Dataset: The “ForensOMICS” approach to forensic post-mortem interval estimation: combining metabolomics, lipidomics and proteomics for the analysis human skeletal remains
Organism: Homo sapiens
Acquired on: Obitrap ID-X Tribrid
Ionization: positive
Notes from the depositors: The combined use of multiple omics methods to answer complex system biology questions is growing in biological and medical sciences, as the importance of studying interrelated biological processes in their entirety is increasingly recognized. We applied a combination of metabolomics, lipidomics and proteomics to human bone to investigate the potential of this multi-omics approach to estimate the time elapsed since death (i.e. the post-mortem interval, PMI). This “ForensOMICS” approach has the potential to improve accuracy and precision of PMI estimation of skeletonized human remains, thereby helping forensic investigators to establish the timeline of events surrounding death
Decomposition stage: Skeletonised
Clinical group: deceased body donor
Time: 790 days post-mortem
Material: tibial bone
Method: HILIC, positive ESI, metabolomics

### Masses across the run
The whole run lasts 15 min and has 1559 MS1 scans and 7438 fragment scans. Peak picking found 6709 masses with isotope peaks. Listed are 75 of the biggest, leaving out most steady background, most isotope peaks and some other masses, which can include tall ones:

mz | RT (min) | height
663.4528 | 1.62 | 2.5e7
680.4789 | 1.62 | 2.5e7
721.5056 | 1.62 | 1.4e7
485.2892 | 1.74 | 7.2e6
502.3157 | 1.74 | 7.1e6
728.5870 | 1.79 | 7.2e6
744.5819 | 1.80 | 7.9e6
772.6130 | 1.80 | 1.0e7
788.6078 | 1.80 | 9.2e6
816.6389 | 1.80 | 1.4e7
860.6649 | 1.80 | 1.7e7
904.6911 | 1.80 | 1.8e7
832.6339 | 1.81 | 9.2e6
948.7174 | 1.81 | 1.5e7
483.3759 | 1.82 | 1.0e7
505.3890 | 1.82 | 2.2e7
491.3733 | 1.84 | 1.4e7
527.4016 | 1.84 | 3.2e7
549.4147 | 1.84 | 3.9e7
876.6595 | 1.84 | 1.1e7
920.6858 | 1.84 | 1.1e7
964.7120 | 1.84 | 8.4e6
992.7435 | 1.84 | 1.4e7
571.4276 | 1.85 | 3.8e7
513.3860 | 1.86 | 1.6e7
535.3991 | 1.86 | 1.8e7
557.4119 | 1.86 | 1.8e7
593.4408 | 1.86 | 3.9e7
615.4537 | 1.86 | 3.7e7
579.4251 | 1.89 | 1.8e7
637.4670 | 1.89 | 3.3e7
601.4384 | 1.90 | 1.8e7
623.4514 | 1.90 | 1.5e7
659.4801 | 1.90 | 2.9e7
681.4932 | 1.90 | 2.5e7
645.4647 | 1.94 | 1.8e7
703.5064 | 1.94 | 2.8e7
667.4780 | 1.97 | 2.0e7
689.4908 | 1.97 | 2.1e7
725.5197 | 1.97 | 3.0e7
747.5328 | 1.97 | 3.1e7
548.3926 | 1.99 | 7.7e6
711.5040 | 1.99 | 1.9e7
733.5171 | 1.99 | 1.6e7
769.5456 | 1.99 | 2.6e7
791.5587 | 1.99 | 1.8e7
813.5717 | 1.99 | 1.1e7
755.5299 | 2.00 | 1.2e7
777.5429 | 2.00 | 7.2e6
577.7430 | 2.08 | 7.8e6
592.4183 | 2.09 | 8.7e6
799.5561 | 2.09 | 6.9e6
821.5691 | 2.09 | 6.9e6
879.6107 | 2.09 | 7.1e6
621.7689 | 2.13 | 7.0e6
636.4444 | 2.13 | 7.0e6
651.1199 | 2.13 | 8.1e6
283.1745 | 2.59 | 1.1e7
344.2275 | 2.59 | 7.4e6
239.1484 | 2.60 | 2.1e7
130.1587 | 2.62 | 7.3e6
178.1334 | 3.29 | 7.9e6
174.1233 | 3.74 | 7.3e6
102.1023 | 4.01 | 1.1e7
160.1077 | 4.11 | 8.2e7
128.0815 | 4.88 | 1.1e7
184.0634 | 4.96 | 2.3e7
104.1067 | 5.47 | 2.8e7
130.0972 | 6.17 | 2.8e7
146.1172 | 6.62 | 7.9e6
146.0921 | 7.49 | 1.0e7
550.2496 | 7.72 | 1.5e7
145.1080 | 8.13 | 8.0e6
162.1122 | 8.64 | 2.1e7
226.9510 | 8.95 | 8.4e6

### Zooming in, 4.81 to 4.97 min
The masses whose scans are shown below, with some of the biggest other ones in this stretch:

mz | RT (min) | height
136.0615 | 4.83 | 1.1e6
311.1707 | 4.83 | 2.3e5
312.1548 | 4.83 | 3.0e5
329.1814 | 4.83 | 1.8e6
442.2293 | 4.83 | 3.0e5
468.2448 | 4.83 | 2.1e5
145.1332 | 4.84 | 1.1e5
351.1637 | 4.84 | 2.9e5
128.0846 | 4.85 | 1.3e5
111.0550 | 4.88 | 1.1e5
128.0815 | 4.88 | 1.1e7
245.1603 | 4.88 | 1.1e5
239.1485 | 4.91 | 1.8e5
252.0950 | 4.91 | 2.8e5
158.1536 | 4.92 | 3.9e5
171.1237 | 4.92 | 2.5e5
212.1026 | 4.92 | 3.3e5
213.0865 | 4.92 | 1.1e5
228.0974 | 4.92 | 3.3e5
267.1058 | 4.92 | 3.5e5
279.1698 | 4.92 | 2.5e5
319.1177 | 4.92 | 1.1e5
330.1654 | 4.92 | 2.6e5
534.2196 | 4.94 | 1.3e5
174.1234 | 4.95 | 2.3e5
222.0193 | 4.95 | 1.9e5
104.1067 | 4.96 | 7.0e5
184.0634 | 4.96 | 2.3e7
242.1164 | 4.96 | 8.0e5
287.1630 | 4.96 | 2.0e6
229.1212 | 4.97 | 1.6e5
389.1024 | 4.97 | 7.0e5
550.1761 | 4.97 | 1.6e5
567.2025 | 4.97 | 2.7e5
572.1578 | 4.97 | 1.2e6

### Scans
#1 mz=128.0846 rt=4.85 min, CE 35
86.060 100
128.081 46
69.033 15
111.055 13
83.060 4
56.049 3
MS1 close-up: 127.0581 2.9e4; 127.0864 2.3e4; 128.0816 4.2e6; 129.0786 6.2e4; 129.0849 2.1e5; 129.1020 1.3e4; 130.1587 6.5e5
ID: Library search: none. No formula scored well. The spectrum may be mixed.

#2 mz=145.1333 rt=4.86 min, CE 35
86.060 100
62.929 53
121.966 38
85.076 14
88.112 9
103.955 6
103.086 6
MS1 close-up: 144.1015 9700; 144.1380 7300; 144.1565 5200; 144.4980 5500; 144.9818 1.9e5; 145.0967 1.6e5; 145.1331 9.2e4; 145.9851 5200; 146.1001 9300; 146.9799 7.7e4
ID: Ion C7H17N2O+, likely [M+H]+ of C7H16N2O; structure open.
Annotated peaks: 85.076: C4H9N2+ (loss of C3H8O); 86.060: C4H8NO+ (loss of C3H9N); 88.112: C5H14N+ (loss of C2H3NO); 103.086: C4H11N2O+ (loss of C3H6)

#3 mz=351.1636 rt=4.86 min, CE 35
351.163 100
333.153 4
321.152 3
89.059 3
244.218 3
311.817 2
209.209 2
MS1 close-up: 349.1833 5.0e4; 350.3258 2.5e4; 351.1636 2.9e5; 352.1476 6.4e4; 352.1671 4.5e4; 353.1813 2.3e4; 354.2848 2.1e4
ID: Ion C14H24N4NaO5+, likely [M+Na]+ of C14H24N4O5; structure open. Another ion of the same compound would help confirm this.
Annotated peaks: 89.059: C4H9O2+; 321.152: C13H22N4NaO4+ (loss of CH2O); 333.153: C14H22N4NaO4+ (loss of H2O); 351.163: precursor

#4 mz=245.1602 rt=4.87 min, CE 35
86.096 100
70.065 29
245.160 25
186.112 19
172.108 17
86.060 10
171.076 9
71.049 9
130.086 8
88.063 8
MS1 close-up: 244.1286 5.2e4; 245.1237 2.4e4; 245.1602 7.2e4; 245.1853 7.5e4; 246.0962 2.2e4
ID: Ion C10H21N4O3+, likely [M+H]+ of C10H20N4O3; structure open. Likely class: Carboxylic acids and derivatives. The spectrum may be mixed.
Annotated peaks: 70.065: C4H8N+ (loss of C6H13N3O3); 71.049: C4H7O+ (loss of C6H14N4O2); 86.060: C4H8NO+ (loss of C6H13N3O2); 86.096: C5H12N+ (loss of C5H9N3O3); 130.086: C6H12NO2+ (loss of C4H9N3O); 171.076: C7H11N2O3+ (loss of C3H10N2); 172.108: C7H14N3O2+ (loss of C3H7NO); 186.112: C9H16NO3+ (loss of CH5N3); 245.160: precursor
Possible structures for C10H20N4O3 [M+H]+ (probability): 0.05 CCC(=O)NC(CCCN=C(N)N)C(=O)OC; 0.05 C4:0 N-Acyl Arginine, CCCC(=O)NC(CCCNC(=N)N)C(=O)O (in silico); 0.90 something else

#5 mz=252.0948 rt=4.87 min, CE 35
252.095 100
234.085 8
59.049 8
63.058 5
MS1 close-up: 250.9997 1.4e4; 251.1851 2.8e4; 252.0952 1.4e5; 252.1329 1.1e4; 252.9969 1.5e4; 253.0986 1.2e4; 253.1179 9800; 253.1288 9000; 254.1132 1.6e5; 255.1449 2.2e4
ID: Tentative composition C9H15N3NaO4+.
Annotated peaks: 59.049: C3H7O+ (loss of C6H8N3NaO3); 234.085: C9H13N3NaO3+ (loss of H2O); 252.095: precursor

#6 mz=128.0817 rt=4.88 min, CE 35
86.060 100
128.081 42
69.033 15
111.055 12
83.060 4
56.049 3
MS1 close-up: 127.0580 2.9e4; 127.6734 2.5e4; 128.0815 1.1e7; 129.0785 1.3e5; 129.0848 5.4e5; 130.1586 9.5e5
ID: Ion formula C5H10N3O+; adduct and structure open.
Annotated peaks: 69.033: C4H5O+ (loss of CH5N3); 86.060: C4H8NO+ (loss of CH2N2); 111.055: C5H7N2O+ (loss of NH3); 128.081: precursor

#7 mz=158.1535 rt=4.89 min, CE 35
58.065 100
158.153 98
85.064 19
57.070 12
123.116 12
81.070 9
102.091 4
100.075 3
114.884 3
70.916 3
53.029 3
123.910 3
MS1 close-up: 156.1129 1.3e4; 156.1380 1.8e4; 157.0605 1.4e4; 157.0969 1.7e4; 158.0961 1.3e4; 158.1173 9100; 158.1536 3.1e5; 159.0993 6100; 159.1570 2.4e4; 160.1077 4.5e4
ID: [M+H]+ of C9H19NO, probably 2,2,6,6-Tetramethyl-4-piperidinol, CC1(C)CC(O)CC(C)(C)N1.
Annotated peaks: 57.070: C4H9+ (loss of C5H11NO); 58.065: C3H8N+ (loss of C6H12O); 81.070: C6H9+; 85.064: C5H9O+ (loss of C4H11N); 102.091: C5H12NO+ (loss of C4H8); 123.116: C9H15+ (loss of H2O + NH3); 158.153: precursor
Possible structures for C9H19NO [M+H]+ (probability): 0.76 2,2,6,6-Tetramethyl-4-piperidinol, CC1(C)CC(O)CC(C)(C)N1; 0.24 something else

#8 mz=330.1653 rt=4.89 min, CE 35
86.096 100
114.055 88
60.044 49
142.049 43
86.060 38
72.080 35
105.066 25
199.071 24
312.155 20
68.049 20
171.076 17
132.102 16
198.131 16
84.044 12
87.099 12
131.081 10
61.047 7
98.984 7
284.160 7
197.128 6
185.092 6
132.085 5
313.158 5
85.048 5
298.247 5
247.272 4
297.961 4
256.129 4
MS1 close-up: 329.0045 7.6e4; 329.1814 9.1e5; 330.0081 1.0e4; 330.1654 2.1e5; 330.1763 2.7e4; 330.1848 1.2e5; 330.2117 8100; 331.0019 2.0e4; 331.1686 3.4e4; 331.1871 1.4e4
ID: Ion C14H24N3O6+, likely [M+H]+ of C14H23N3O6; structure open.
Annotated peaks: 60.044: C2H6NO+; 68.049: C4H6N+; 72.080: C4H10N+; 84.044: C4H6NO+; 86.060: C4H8NO+; 86.096: C5H12N+; 105.066: C3H9N2O2+; 114.055: C5H8NO2+; 131.081: C5H11N2O2+ (loss of C9H13NO4); 132.102: C6H14NO2+ (loss of C8H10N2O4); 142.049: C6H8NO3+ (loss of C8H16N2O3); 171.076: C7H11N2O3+ (loss of C7H13NO3); 185.092: C8H13N2O3+ (loss of C6H11NO3); 197.128: C10H17N2O2+ (loss of C4H7NO4); 199.071: C8H11N2O4+ (loss of C6H13NO2); 284.160: C13H22N3O4+ (loss of CH2O2); 312.155: C14H22N3O5+ (loss of H2O)

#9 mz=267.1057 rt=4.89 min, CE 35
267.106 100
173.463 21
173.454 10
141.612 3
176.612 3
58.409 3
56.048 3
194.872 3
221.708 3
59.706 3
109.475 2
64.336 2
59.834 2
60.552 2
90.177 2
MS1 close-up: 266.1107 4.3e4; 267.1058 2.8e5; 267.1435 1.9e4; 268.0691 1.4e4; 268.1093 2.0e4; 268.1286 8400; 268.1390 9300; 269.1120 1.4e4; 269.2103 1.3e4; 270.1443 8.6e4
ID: Ion formula C9H16N4NaO4+; adduct and structure open. Another ion of the same compound would help confirm this.

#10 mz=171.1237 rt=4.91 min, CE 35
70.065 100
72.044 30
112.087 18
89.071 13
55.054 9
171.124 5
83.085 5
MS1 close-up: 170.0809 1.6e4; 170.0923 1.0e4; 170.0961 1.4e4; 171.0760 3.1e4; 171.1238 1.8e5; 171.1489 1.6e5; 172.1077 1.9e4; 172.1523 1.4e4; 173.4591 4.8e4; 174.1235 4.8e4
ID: Ion C7H15N4O+, likely [M+H]+ of C7H14N4O; structure open. The spectrum may be mixed.
Annotated peaks: 55.054: C4H7+ (loss of C3H8N4O); 70.065: C4H8N+ (loss of C3H7N3O); 72.044: C3H6NO+ (loss of C4H9N3); 89.071: C3H9N2O+ (loss of C4H6N2); 112.087: C5H10N3+ (loss of C2H5NO); 171.124: precursor
Possible structures for C7H14N4O [M+H]+ (probability): 0.14 CC(=O)NC1CCCN1C(=N)N (in silico); 0.06 CC(=O)NCCC1CN=C(N)N1; 0.03 CNC(=O)C1CCCN1C(=N)N (in silico); 0.03 N=C(N)N1CCCC1CC(N)=O (in silico); 0.74 something else

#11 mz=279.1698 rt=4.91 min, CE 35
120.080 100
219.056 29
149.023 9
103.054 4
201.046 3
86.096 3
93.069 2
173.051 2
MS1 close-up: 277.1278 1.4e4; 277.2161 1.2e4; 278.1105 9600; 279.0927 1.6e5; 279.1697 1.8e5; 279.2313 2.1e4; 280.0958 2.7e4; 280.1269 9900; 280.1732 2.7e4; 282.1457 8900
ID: Tentative composition C15H23N2O3+. The spectrum may be mixed.
Annotated peaks: 120.080: C8H10N+ (loss of C7H13NO3); 149.023: C8H5O3+ (loss of C7H18N2)

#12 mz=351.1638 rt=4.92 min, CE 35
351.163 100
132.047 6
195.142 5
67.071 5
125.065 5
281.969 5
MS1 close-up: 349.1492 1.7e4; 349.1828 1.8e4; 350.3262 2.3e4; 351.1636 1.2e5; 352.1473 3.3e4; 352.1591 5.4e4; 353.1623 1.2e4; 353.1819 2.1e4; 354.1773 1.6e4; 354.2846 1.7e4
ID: Ion formula C14H24N4NaO5+; adduct and structure open. Another ion of the same compound would help confirm this.

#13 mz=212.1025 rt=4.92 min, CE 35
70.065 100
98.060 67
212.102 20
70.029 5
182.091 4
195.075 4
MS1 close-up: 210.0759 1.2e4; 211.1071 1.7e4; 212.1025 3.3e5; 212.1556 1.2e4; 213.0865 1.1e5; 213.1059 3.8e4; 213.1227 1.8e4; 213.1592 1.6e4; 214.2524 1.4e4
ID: Ion C9H14N3O3+, likely [M+H]+ of C9H13N3O3; structure open.
Annotated peaks: 70.029: C3H4NO+ (loss of C6H10N2O2); 70.065: C4H8N+ (loss of C5H6N2O3); 98.060: C5H8NO+ (loss of C4H6N2O2); 182.091: C8H12N3O2+ (loss of CH2O); 212.102: precursor

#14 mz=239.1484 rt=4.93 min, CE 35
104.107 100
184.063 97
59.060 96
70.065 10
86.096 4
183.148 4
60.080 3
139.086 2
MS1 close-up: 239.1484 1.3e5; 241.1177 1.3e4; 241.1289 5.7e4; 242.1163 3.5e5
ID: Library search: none. No formula scored well.

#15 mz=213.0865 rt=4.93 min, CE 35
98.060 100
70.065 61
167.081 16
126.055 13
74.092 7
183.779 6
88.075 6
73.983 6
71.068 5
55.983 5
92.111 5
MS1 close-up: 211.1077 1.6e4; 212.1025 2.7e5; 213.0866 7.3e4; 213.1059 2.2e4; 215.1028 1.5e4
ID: Ion C9H13N2O4+, likely [M+H]+ of C9H12N2O4; structure open.
Annotated peaks: 70.065: C4H8N+ (loss of C5H5NO4); 88.075: C4H10NO+ (loss of C5H3NO3); 98.060: C5H8NO+ (loss of C4H5NO3); 126.055: C6H8NO2+ (loss of C3H5NO2); 167.081: C8H11N2O2+ (loss of CH2O2)

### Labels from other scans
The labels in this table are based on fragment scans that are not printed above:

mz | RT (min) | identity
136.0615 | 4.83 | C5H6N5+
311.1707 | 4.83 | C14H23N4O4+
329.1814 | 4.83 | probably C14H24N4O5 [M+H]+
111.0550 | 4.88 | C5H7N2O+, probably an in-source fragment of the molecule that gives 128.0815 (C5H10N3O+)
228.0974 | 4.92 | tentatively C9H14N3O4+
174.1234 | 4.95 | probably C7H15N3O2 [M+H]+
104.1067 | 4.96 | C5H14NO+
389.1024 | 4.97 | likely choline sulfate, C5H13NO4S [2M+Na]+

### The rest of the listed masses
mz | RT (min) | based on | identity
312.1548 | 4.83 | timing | probably [M+H-NH3]+ of the molecule that gives 329.1814 (C14H24N4O5)
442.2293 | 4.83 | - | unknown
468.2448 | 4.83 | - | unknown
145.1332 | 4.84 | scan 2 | probably C7H16N2O [M+H]+
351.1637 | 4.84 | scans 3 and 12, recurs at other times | probably C14H24N4O5 [M+Na]+ (perhaps background, or a peak's tail)
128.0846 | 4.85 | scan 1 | unknown
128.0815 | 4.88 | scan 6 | C5H10N3O+
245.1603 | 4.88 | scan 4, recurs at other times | probably C10H20N4O3 [M+H]+ (the spectrum may be mixed) (perhaps background, or a peak's tail)
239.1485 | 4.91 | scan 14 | unknown
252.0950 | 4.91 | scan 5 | tentatively C9H15N3NaO4+
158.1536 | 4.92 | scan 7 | likely 2,2,6,6-Tetramethyl-4-piperidinol, C9H19NO [M+H]+, usually a lab contaminant
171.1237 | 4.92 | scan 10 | probably C7H14N4O [M+H]+ (the spectrum may be mixed)
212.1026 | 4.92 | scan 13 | probably C9H13N3O3 [M+H]+
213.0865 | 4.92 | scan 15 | probably C9H12N2O4 [M+H]+
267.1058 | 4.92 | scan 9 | probably C9H16N4NaO4+
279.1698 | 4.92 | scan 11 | tentatively C15H23N2O3+ (the spectrum may be mixed)
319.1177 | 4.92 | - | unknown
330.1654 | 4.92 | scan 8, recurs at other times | probably C14H23N3O6 [M+H]+ (perhaps background, or a peak's tail)
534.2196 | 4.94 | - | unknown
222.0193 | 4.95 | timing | probably [M+K]+ of the molecule that gives 389.1024 (likely choline sulfate)
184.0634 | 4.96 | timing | probably [M+H]+ of the molecule that gives 389.1024 (likely choline sulfate)
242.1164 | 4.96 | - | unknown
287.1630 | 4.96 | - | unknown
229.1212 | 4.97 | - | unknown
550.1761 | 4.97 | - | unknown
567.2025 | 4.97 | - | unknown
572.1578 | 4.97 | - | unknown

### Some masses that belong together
- At 4.83 min, 2 masses probably come from one molecule, C14H24N4O5: 329.1814 [M+H]+ and 312.1548 [M+H-NH3]+.
- At 4.97 min, 3 masses probably come from one molecule, likely choline sulfate (C5H13NO4S): 389.1024 [2M+Na]+, 184.0634 [M+H]+ and 222.0193 [M+K]+.